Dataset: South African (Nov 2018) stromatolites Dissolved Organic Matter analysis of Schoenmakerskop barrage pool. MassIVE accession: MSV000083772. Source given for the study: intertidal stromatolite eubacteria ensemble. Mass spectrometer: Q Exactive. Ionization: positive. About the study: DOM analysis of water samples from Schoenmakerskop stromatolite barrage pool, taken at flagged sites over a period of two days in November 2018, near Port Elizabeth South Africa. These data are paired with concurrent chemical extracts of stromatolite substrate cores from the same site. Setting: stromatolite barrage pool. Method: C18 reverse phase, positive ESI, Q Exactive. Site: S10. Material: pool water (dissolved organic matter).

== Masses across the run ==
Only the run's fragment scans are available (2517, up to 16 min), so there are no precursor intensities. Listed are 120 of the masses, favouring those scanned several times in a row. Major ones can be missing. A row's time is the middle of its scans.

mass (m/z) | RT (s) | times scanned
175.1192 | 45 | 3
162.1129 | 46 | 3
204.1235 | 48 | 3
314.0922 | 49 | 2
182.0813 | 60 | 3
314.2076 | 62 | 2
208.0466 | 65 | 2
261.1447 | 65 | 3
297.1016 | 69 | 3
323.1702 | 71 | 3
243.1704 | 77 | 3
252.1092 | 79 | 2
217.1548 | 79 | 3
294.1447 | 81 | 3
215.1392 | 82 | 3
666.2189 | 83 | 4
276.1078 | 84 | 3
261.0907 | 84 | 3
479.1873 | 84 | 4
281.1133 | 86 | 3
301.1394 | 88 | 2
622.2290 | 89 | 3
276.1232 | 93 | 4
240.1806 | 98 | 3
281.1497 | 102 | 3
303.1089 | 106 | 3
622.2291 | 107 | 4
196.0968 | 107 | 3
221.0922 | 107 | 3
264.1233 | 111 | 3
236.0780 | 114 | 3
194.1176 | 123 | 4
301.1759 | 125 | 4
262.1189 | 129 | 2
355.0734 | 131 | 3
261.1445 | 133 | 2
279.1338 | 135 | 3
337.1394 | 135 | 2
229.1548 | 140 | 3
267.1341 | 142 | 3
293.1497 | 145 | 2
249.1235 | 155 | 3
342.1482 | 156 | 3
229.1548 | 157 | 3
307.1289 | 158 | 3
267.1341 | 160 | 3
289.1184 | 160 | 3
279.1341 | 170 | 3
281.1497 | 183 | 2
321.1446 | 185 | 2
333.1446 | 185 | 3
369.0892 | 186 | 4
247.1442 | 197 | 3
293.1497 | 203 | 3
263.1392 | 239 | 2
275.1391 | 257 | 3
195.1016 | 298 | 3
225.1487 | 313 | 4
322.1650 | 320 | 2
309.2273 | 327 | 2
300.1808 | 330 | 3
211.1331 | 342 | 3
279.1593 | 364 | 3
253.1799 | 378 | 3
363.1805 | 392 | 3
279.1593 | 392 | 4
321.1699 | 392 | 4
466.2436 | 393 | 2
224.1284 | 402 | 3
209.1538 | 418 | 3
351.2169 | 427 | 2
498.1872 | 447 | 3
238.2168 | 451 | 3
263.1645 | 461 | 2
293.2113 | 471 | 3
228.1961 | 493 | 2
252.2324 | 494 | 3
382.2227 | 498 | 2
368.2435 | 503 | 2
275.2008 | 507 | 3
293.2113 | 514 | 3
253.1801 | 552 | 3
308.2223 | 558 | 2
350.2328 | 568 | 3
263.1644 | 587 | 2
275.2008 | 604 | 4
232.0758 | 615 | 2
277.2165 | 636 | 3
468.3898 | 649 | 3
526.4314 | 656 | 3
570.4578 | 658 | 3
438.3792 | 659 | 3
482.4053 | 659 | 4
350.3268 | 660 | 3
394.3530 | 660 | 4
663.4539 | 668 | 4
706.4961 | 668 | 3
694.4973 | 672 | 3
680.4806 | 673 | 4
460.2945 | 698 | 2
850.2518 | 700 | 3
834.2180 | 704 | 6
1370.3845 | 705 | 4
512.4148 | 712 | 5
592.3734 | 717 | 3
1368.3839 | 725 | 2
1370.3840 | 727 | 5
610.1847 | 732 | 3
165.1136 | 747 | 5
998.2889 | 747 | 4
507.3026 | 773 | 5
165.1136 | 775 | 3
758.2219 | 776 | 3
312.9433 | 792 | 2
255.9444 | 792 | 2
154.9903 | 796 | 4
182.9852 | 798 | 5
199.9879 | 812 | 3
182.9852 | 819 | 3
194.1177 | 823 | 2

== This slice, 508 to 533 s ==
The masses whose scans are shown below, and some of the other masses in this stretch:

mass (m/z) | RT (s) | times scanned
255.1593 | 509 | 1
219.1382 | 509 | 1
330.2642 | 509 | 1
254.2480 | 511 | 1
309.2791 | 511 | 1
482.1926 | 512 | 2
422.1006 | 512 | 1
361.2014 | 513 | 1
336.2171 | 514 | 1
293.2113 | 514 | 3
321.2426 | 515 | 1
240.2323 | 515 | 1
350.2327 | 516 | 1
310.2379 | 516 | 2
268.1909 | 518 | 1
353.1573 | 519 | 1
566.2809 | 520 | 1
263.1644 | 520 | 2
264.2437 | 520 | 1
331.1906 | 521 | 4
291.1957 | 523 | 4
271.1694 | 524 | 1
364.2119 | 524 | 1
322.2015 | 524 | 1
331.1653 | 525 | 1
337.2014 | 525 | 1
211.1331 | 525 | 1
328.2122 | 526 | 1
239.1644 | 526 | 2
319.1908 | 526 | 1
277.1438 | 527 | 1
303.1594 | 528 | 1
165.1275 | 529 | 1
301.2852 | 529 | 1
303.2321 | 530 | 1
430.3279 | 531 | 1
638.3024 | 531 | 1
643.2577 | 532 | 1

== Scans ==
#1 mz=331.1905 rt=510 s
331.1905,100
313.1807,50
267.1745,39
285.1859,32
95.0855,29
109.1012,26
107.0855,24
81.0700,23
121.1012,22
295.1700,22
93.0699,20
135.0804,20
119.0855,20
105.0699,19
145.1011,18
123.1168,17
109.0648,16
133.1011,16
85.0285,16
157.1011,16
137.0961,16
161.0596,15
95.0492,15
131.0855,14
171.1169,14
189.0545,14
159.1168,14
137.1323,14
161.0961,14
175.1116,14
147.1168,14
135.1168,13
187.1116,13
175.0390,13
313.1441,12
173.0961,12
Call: The ion is C20H27O4+.
Peaks: 81.0700 C6H9+ | 85.0285 C4H5O2+ | 93.0699 C7H9+ | 95.0492 C6H7O+ | 95.0855 C7H11+ | 105.0699 C8H9+ | 107.0855 C8H11+ | 109.0648 C7H9O+ | 109.1012 C8H13+ | 119.0855 C9H11+ | 123.1168 C9H15+ | 131.0855 C10H11+ | 133.1011 C10H13+ | 135.0804 C9H11O+ | 135.1168 C10H15+ | 137.0961 C9H13O+ | 137.1323 C10H17+ | 145.1011 C11H13+ | 147.1168 C11H15+ | 157.1011 C12H13+ | 159.1168 C12H15+ | 161.0596 C10H9O2+ | 161.0961 C11H13O+ | 171.1169 C13H15+ | 173.0961 C12H13O+ | 175.0390 C10H7O3+ | 175.1116 C12H15O+ | 187.1116 C13H15O+ | 189.0545 C11H9O3+ | 267.1745 C19H23O+ (CH2O2 + H2O lost) | 285.1859 C19H25O2+ (CH2O2 lost) | 295.1700 C20H23O2+ (2 H2O lost) | 313.1807 C20H25O3+ (H2O lost) | 331.1905 precursor

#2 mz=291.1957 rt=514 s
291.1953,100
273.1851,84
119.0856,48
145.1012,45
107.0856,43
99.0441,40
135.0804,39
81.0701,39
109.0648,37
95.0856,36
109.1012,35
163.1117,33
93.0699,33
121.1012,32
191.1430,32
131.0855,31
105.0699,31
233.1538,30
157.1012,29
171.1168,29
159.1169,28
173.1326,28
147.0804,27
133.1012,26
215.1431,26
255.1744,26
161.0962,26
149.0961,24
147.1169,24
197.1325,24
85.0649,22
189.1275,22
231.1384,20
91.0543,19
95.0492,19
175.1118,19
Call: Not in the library, but it fragments like Normethandrone (CC1(O)CCC2C3CCC4=CC(=O)CCC4C3CCC21C) offset by +1.9793 = +O -CH2. So [M+H]+ of C18H26O3. The formula is firmer than the structure.
Peaks: 81.0701 C6H9+ | 91.0543 C7H7+ | 93.0699 C7H9+ | 95.0492 C6H7O+ | 95.0856 C7H11+ | 105.0699 C8H9+ | 107.0856 C8H11+ | 109.0648 C7H9O+ | 109.1012 C8H13+ | 119.0856 C9H11+ | 131.0855 C10H11+ | 133.1012 C10H13+ | 135.0804 C9H11O+ | 145.1012 C11H13+ | 147.0804 C10H11O+ | 147.1169 C11H15+ | 149.0961 C10H13O+ | 157.1012 C12H13+ | 159.1169 C12H15+ | 161.0962 C11H13O+ | 163.1117 C11H15O+ | 171.1168 C13H15+ | 173.1326 C13H17+ | 175.1118 C12H15O+ | 197.1325 C15H17+ | 215.1431 C15H19O+ (C3H8O2 lost) | 233.1538 C15H21O2+ (C3H6O lost) | 255.1744 C18H23O+ (2 H2O lost) | 273.1851 C18H25O2+ (H2O lost) | 291.1953 precursor

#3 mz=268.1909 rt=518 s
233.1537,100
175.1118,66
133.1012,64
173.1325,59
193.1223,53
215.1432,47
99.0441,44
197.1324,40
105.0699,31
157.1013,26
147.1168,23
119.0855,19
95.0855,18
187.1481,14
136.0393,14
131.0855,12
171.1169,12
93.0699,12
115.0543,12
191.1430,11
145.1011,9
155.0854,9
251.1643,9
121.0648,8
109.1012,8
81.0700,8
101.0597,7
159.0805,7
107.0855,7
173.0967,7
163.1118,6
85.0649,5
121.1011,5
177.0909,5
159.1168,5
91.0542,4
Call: C15H26NO3+; most likely C15H22O3 as [M+NH4]+. No structure assigned.
Peaks: 81.0700 C6H9+ | 85.0649 C5H9O+ | 91.0542 C7H7+ | 93.0699 C7H9+ | 95.0855 C7H11+ | 99.0441 C5H7O2+ | 101.0597 C5H9O2+ | 105.0699 C8H9+ | 107.0855 C8H11+ | 109.1012 C8H13+ | 115.0543 C9H7+ | 119.0855 C9H11+ | 121.0648 C8H9O+ | 131.0855 C10H11+ | 133.1012 C10H13+ | 145.1011 C11H13+ | 147.1168 C11H15+ | 155.0854 C12H11+ | 157.1013 C12H13+ | 159.1168 C12H15+ | 163.1118 C11H15O+ | 171.1169 C13H15+ | 173.0967 C12H13O+ | 173.1325 C13H17+ | 175.1118 C12H15O+ | 187.1481 C14H19+ | 191.1430 C13H19O+ (C2H7NO2 lost) | 193.1223 C12H17O2+ (C3H9NO lost) | 197.1324 C15H17+ | 215.1432 C15H19O+ (2 H2O + NH3 lost) | 233.1537 C15H21O2+ (H2O + NH3 lost) | 251.1643 C15H23O3+ (NH3 lost)

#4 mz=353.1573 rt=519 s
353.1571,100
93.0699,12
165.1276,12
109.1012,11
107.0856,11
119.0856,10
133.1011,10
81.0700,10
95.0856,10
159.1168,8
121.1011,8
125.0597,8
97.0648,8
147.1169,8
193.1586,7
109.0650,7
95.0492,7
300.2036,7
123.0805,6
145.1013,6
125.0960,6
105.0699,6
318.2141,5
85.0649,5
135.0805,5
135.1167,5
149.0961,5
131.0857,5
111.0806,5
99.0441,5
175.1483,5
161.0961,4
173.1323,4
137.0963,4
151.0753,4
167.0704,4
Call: C16H26NaO7+; most likely C16H26O7 as [M+Na]+. No structure assigned.
Peaks: 81.0700 C6H9+ | 85.0649 C5H9O+ | 93.0699 C7H9+ | 95.0492 C6H7O+ | 95.0856 C7H11+ | 97.0648 C6H9O+ | 99.0441 C5H7O2+ | 105.0699 C8H9+ | 107.0856 C8H11+ | 109.0650 C7H9O+ | 109.1012 C8H13+ | 111.0806 C7H11O+ | 119.0856 C9H11+ | 123.0805 C8H11O+ | 125.0597 C7H9O2+ | 125.0960 C8H13O+ | 131.0857 C10H11+ | 133.1011 C10H13+ | 135.0805 C9H11O+ | 135.1167 C10H15+ | 137.0963 C9H13O+ | 145.1013 C11H13+ | 147.1169 C11H15+ | 149.0961 C10H13O+ | 151.0753 C9H11O2+ | 159.1168 C12H15+ | 161.0961 C11H13O+ | 165.1276 C11H17O+ | 167.0704 C9H11O3+ | 173.1323 C13H17+ | 175.1483 C13H19+ | 193.1586 C13H21O+ | 353.1571 precursor

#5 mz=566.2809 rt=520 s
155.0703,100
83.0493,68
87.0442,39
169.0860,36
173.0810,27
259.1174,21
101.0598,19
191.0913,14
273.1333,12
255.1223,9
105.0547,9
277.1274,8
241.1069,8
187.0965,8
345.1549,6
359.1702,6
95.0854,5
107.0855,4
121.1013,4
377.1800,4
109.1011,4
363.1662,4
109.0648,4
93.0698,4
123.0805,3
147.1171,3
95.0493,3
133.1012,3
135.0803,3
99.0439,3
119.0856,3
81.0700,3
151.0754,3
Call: C25H44NO13+; most likely C25H40O13 as [M+NH4]+. No structure assigned. Likely class: Carboxylic acids and derivatives.
Peaks: 83.0493 C5H7O+ | 87.0442 C4H7O2+ | 95.0854 C7H11+ | 101.0598 C5H9O2+ | 105.0547 C4H9O3+ | 107.0855 C8H11+ | 155.0703 C8H11O3+ | 169.0860 C9H13O3+ | 173.0810 C8H13O4+ | 187.0965 C9H15O4+ | 191.0913 C8H15O5+ | 241.1069 C12H17O5+ | 255.1223 C13H19O5+ | 259.1174 C12H19O6+ | 273.1333 C13H21O6+ | 277.1274 C12H21O7+ | 345.1549 C16H25O8+ | 359.1702 C17H27O8+ | 377.1800 C17H29O9+

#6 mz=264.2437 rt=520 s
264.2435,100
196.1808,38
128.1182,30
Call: C16H30N3+; most likely C16H29N3 as [M+H]+. No structure assigned.
Candidates for C16H29N3 [M+H]+, with the chance of each: 0.21 1,2,3-tris(3-methylbut-2-enyl)guanidine, CC(C)=CCN=C(NCC=C(C)C)NCC=C(C)C | 0.13 CC(C)=CCNC(=N)N(CC=C(C)C)CC=C(C)C (in silico) | 0.66 other
Peaks: 128.1182 C6H14N3+ | 196.1808 C11H22N3+ (C5H8 lost) | 264.2435 precursor

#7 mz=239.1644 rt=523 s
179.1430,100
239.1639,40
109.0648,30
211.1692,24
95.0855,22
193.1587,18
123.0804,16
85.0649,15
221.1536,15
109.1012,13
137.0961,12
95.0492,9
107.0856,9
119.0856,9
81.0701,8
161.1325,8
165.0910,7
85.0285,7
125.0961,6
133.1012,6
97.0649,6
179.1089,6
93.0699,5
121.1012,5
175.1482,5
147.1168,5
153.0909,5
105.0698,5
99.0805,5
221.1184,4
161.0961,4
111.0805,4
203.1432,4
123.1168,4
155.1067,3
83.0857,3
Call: The ion is C14H23O3+.
Peaks: 81.0701 C6H9+ | 85.0285 C4H5O2+ | 85.0649 C5H9O+ | 93.0699 C7H9+ | 95.0492 C6H7O+ | 95.0855 C7H11+ | 97.0649 C6H9O+ | 99.0805 C6H11O+ | 105.0698 C8H9+ | 107.0856 C8H11+ | 109.0648 C7H9O+ | 109.1012 C8H13+ | 119.0856 C9H11+ | 123.0804 C8H11O+ | 125.0961 C8H13O+ | 133.1012 C10H13+ | 137.0961 C9H13O+ | 147.1168 C11H15+ (C3H8O3 lost) | 153.0909 C9H13O2+ (C5H10O lost) | 161.1325 C12H17+ (C2H6O3 lost) | 165.0910 C10H13O2+ (C4H10O lost) | 175.1482 C13H19+ (CH2O2 + H2O lost) | 179.1430 C12H19O+ (C2H4O2 lost) | 193.1587 C13H21O+ (CH2O2 lost) | 211.1692 C13H23O2+ (CO lost) | 221.1536 C14H21O2+ (H2O lost) | 239.1639 precursor

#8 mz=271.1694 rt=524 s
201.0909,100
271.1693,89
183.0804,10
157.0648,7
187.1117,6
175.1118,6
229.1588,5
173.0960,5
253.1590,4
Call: The ion is C18H23O2+.
Peaks: 157.0648 C11H9O+ | 173.0960 C12H13O+ (C6H10O lost) | 175.1118 C12H15O+ (C6H8O lost) | 183.0804 C13H11O+ (C5H12O lost) | 187.1117 C13H15O+ (C5H8O lost) | 201.0909 C13H13O2+ (C5H10 lost) | 229.1588 C16H21O+ (C2H2O lost) | 253.1590 C18H21O+ (H2O lost) | 271.1693 precursor

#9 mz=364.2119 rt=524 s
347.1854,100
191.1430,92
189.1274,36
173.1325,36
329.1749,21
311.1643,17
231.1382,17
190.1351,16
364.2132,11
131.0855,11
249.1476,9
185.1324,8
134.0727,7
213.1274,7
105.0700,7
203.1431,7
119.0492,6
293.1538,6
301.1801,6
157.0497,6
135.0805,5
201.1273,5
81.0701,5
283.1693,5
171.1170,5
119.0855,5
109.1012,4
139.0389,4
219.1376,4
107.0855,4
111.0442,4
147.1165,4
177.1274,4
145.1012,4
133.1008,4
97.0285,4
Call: C20H30NO5+; most likely C20H26O5 as [M+NH4]+. No structure assigned.
Peaks: 81.0701 C6H9+ | 105.0700 C8H9+ | 107.0855 C8H11+ | 109.1012 C8H13+ | 111.0442 C6H7O2+ | 119.0492 C8H7O+ | 119.0855 C9H11+ | 131.0855 C10H11+ | 135.0805 C9H11O+ | 139.0389 C7H7O3+ | 145.1012 C11H13+ | 147.1165 C11H15+ | 157.0497 C7H9O4+ | 171.1170 C13H15+ | 173.1325 C13H17+ | 177.1274 C12H17O+ | 185.1324 C14H17+ | 189.1274 C13H17O+ | 190.1351 C13H18O+• | 191.1430 C13H19O+ | 201.1273 C14H17O+ | 203.1431 C14H19O+ | 213.1274 C15H17O+ | 219.1376 C14H19O2+ | 231.1382 C15H19O2+ | 249.1476 C15H21O3+ | 283.1693 C19H23O2+ | 293.1538 C20H21O2+ | 301.1801 C19H25O3+ (CH5NO2 lost) | 311.1643 C20H23O3+ (2 H2O + NH3 lost) | 329.1749 C20H25O4+ (H2O + NH3 lost) | 347.1854 C20H27O5+ (NH3 lost) | 364.2132 precursor

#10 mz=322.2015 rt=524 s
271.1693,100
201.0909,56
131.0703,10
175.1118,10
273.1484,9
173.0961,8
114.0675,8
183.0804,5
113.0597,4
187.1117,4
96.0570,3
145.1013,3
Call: C18H28NO4+; most likely C18H24O4 as [M+NH4]+. No structure assigned.

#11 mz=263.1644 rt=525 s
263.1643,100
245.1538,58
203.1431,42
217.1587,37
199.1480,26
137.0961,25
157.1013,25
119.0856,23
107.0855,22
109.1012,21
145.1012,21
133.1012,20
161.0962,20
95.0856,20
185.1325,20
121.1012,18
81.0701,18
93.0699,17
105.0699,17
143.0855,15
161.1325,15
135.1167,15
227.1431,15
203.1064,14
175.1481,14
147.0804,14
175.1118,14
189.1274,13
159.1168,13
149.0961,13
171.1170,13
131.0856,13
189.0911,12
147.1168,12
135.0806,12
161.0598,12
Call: The ion is C16H23O3+.
Peaks: 81.0701 C6H9+ | 93.0699 C7H9+ | 95.0856 C7H11+ | 105.0699 C8H9+ | 107.0855 C8H11+ | 109.1012 C8H13+ | 119.0856 C9H11+ | 131.0856 C10H11+ | 133.1012 C10H13+ | 135.0806 C9H11O+ | 135.1167 C10H15+ | 137.0961 C9H13O+ | 143.0855 C11H11+ | 145.1012 C11H13+ | 147.0804 C10H11O+ | 147.1168 C11H15+ | 149.0961 C10H13O+ | 157.1013 C12H13+ | 159.1168 C12H15+ | 161.0598 C10H9O2+ | 161.0962 C11H13O+ | 161.1325 C12H17+ | 171.1170 C13H15+ (C3H8O3 lost) | 175.1118 C12H15O+ (C4H8O2 lost) | 175.1481 C13H19+ (C3H4O3 lost) | 185.1325 C14H17+ (C2H6O3 lost) | 189.0911 C12H13O2+ (C4H10O lost) | 189.1274 C13H17O+ (C3H6O2 lost) | 199.1480 C15H19+ (CH2O2 + H2O lost) | 203.1064 C13H15O2+ (C3H8O lost) | 203.1431 C14H19O+ (C2H4O2 lost) | 217.1587 C15H21O+ (CH2O2 lost) | 227.1431 C16H19O+ (2 H2O lost) | 245.1538 C16H21O2+ (H2O lost) | 263.1643 precursor

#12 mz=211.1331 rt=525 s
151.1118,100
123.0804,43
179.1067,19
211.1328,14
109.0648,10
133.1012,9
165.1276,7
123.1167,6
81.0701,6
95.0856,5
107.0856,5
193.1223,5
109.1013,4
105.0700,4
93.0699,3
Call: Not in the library, but it fragments like Methyl jasmonate (CCC=CCC1C(=O)CCC1CC(=O)OC) offset by -14.0157 = -CH2. So [M+H]+ of C12H18O3. The link is tentative.
Peaks: 81.0701 C6H9+ | 93.0699 C7H9+ | 95.0856 C7H11+ | 105.0700 C8H9+ | 107.0856 C8H11+ | 109.0648 C7H9O+ | 109.1013 C8H13+ | 123.0804 C8H11O+ (C4H8O2 lost) | 123.1167 C9H15+ (C3H4O3 lost) | 133.1012 C10H13+ (C2H6O3 lost) | 151.1118 C10H15O+ (C2H4O2 lost) | 165.1276 C11H17O+ (CH2O2 lost) | 179.1067 C11H15O2+ (CH4O lost) | 193.1223 C12H17O2+ (H2O lost) | 211.1328 precursor

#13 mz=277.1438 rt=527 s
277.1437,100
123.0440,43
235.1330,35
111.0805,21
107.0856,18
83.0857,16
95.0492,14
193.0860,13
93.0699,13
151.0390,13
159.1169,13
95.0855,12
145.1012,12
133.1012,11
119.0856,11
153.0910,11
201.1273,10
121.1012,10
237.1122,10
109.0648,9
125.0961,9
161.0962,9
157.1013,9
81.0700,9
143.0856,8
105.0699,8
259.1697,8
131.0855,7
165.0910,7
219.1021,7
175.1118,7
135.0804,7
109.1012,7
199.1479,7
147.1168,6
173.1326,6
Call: The ion is C16H21O4+.
Peaks: 81.0700 C6H9+ | 83.0857 C6H11+ | 93.0699 C7H9+ | 95.0492 C6H7O+ | 95.0855 C7H11+ | 105.0699 C8H9+ | 107.0856 C8H11+ | 109.0648 C7H9O+ | 109.1012 C8H13+ | 111.0805 C7H11O+ | 119.0856 C9H11+ | 123.0440 C7H7O2+ | 125.0961 C8H13O+ | 131.0855 C10H11+ | 133.1012 C10H13+ | 135.0804 C9H11O+ | 143.0856 C11H11+ | 145.1012 C11H13+ | 147.1168 C11H15+ | 151.0390 C8H7O3+ | 153.0910 C9H13O2+ | 157.1013 C12H13+ | 159.1169 C12H15+ | 161.0962 C11H13O+ | 165.0910 C10H13O2+ | 173.1326 C13H17+ | 175.1118 C12H15O+ | 193.0860 C11H13O3+ (C5H8O lost) | 199.1479 C15H19+ (CH2O4 lost) | 201.1273 C14H17O+ (C2H4O3 lost) | 219.1021 C13H15O3+ (C3H6O lost) | 235.1330 C14H19O3+ (C2H2O lost) | 237.1122 C13H17O4+ (C3H4 lost) | 277.1437 precursor

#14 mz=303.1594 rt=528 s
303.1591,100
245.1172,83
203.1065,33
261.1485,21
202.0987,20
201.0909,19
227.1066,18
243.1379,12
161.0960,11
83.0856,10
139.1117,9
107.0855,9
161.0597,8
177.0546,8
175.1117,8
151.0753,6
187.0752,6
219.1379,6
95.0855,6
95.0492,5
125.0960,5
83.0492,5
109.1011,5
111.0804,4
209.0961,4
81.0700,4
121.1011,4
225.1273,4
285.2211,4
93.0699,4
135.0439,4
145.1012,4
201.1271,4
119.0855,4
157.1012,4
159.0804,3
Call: The ion is C18H23O4+.
Peaks: 81.0700 C6H9+ | 83.0492 C5H7O+ | 83.0856 C6H11+ | 93.0699 C7H9+ | 95.0492 C6H7O+ | 95.0855 C7H11+ | 107.0855 C8H11+ | 109.1011 C8H13+ | 111.0804 C7H11O+ | 119.0855 C9H11+ | 125.0960 C8H13O+ | 135.0439 C8H7O2+ | 139.1117 C9H15O+ | 145.1012 C11H13+ | 151.0753 C9H11O2+ | 157.1012 C12H13+ | 159.0804 C11H11O+ | 161.0597 C10H9O2+ | 161.0960 C11H13O+ | 175.1117 C12H15O+ | 177.0546 C10H9O3+ | 187.0752 C12H11O2+ | 201.0909 C13H13O2+ | 201.1271 C14H17O+ | 202.0987 C13H14O2+• | 203.1065 C13H15O2+ | 209.0961 C15H13O+ | 219.1379 C14H19O2+ (C4H4O2 lost) | 225.1273 C16H17O+ (C2H6O3 lost) | 227.1066 C15H15O2+ (C3H8O2 lost) | 243.1379 C16H19O2+ (C2H4O2 lost) | 245.1172 C15H17O3+ (C3H6O lost) | 261.1485 C16H21O3+ (C2H2O lost) | 303.1591 precursor

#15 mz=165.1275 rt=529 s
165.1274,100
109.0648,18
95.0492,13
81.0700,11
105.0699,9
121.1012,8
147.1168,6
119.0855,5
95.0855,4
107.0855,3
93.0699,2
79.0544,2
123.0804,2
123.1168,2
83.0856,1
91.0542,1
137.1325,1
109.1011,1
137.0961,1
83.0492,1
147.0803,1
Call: The ion is C11H17O+.
Peaks: 79.0544 C6H7+ (C5H10O lost) | 81.0700 C6H9+ (C5H8O lost) | 83.0856 C6H11+ (C5H6O lost) | 91.0542 C7H7+ (C4H10O lost) | 93.0699 C7H9+ (C4H8O lost) | 95.0492 C6H7O+ (C5H10 lost) | 95.0855 C7H11+ (C4H6O lost) | 105.0699 C8H9+ (C3H8O lost) | 107.0855 C8H11+ (C3H6O lost) | 109.0648 C7H9O+ (C4H8 lost) | 109.1011 C8H13+ (C3H4O lost) | 119.0855 C9H11+ (C2H6O lost) | 123.0804 C8H11O+ (C3H6 lost) | 123.1168 C9H15+ (C2H2O lost) | 137.0961 C9H13O+ (C2H4 lost) | 137.1325 C10H17+ (CO lost) | 147.1168 C11H15+ (H2O lost) | 165.1274 precursor

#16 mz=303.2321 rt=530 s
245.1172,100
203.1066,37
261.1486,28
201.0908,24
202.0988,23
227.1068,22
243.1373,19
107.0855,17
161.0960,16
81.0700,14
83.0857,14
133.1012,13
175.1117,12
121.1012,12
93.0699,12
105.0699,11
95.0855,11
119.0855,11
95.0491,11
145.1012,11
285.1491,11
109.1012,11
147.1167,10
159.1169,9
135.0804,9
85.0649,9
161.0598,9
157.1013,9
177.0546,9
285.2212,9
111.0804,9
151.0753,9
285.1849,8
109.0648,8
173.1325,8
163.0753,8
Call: The ion is C20H31O2+.

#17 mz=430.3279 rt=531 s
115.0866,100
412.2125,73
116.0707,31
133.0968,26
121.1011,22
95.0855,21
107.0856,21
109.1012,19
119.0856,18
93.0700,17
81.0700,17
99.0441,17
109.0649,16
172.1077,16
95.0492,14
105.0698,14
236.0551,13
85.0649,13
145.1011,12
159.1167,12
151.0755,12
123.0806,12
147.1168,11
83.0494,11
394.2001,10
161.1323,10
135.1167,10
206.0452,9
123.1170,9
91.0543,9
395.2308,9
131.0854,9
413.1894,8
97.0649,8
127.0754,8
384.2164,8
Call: C22H44N3O5+; most likely C22H43N3O5 as [M+H]+. No structure assigned.
Candidates for C22H43N3O5 [M+H]+, with the chance of each: 0.12 CCCCCCCCCCCCC(O)CC(=O)NCC(=O)NC(CCCN)C(=O)O (in silico) | 0.88 other
Peaks: 81.0700 C6H9+ | 83.0494 C5H7O+ | 85.0649 C5H9O+ | 91.0543 C7H7+ | 93.0700 C7H9+ | 95.0492 C6H7O+ | 95.0855 C7H11+ | 97.0649 C6H9O+ | 99.0441 C5H7O2+ | 105.0698 C8H9+ | 107.0856 C8H11+ | 109.0649 C7H9O+ | 109.1012 C8H13+ | 115.0866 C5H11N2O+ | 116.0707 C5H10NO2+ | 119.0856 C9H11+ | 123.0806 C8H11O+ | 123.1170 C9H15+ | 127.0754 C7H11O2+ | 131.0854 C10H11+ | 133.0968 C5H13N2O2+ | 135.1167 C10H15+ | 145.1011 C11H13+ | 147.1168 C11H15+ | 151.0755 C9H11O2+ | 159.1167 C12H15+ | 161.1323 C12H17+ | 172.1077 C7H14N3O2+

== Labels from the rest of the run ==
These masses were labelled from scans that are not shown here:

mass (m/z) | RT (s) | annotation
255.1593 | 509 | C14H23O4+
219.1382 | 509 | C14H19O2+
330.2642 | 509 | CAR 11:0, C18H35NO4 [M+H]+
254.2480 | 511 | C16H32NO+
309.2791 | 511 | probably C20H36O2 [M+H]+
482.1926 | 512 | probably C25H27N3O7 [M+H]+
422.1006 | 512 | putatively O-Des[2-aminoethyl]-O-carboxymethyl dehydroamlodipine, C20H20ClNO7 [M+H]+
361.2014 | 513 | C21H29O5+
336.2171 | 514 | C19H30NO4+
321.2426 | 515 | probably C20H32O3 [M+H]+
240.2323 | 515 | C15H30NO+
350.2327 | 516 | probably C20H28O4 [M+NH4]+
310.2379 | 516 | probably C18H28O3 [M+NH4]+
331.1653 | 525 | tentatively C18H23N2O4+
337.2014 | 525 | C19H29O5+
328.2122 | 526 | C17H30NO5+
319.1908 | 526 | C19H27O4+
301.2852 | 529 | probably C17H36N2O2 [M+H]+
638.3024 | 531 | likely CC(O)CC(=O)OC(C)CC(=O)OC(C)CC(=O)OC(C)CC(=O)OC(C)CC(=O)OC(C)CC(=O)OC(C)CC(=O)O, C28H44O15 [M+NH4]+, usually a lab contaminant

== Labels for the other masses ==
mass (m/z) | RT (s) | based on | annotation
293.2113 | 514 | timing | probably [M+H]+ of the molecule that gives 310.2379 (C18H28O3)
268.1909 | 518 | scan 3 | probably C15H22O3 [M+NH4]+
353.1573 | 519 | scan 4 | probably C16H26O7 [M+Na]+
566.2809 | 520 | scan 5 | probably C25H40O13 [M+NH4]+
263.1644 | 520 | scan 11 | C16H23O3+
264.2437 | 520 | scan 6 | probably C16H29N3 [M+H]+
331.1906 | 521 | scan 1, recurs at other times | C20H27O4+ (perhaps background, or a peak's tail)
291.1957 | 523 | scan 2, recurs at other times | probably C18H26O3 [M+H]+ (perhaps background, or a peak's tail)
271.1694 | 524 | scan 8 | C18H23O2+
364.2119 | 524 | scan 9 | probably C20H26O5 [M+NH4]+
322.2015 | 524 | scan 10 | probably C18H24O4 [M+NH4]+
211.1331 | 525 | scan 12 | probably C12H18O3 [M+H]+
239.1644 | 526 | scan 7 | C14H23O3+
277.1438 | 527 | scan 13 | C16H21O4+
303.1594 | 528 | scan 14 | C18H23O4+
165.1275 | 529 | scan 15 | C11H17O+
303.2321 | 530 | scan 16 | probably C20H31O2+
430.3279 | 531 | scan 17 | probably C22H43N3O5 [M+H]+
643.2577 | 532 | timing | probably [M+Na]+ of the molecule that gives 638.3024 (C28H44O15), usually a lab contaminant

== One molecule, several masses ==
- At 516 s, 2 masses probably come from one molecule, C18H28O3: 310.2379 [M+NH4]+ and 293.2113 [M+H]+.
- At 531 s, 2 masses probably come from one molecule, likely CC(O)CC(=O)OC(C)CC(=O)OC(C)CC(=O)OC(C)CC(=O)OC(C)CC(=O)OC(C)CC(=O)OC(C)CC(=O)O (C28H44O15), usually a lab contaminant: 638.3024 [M+NH4]+ and 643.2577 [M+Na]+.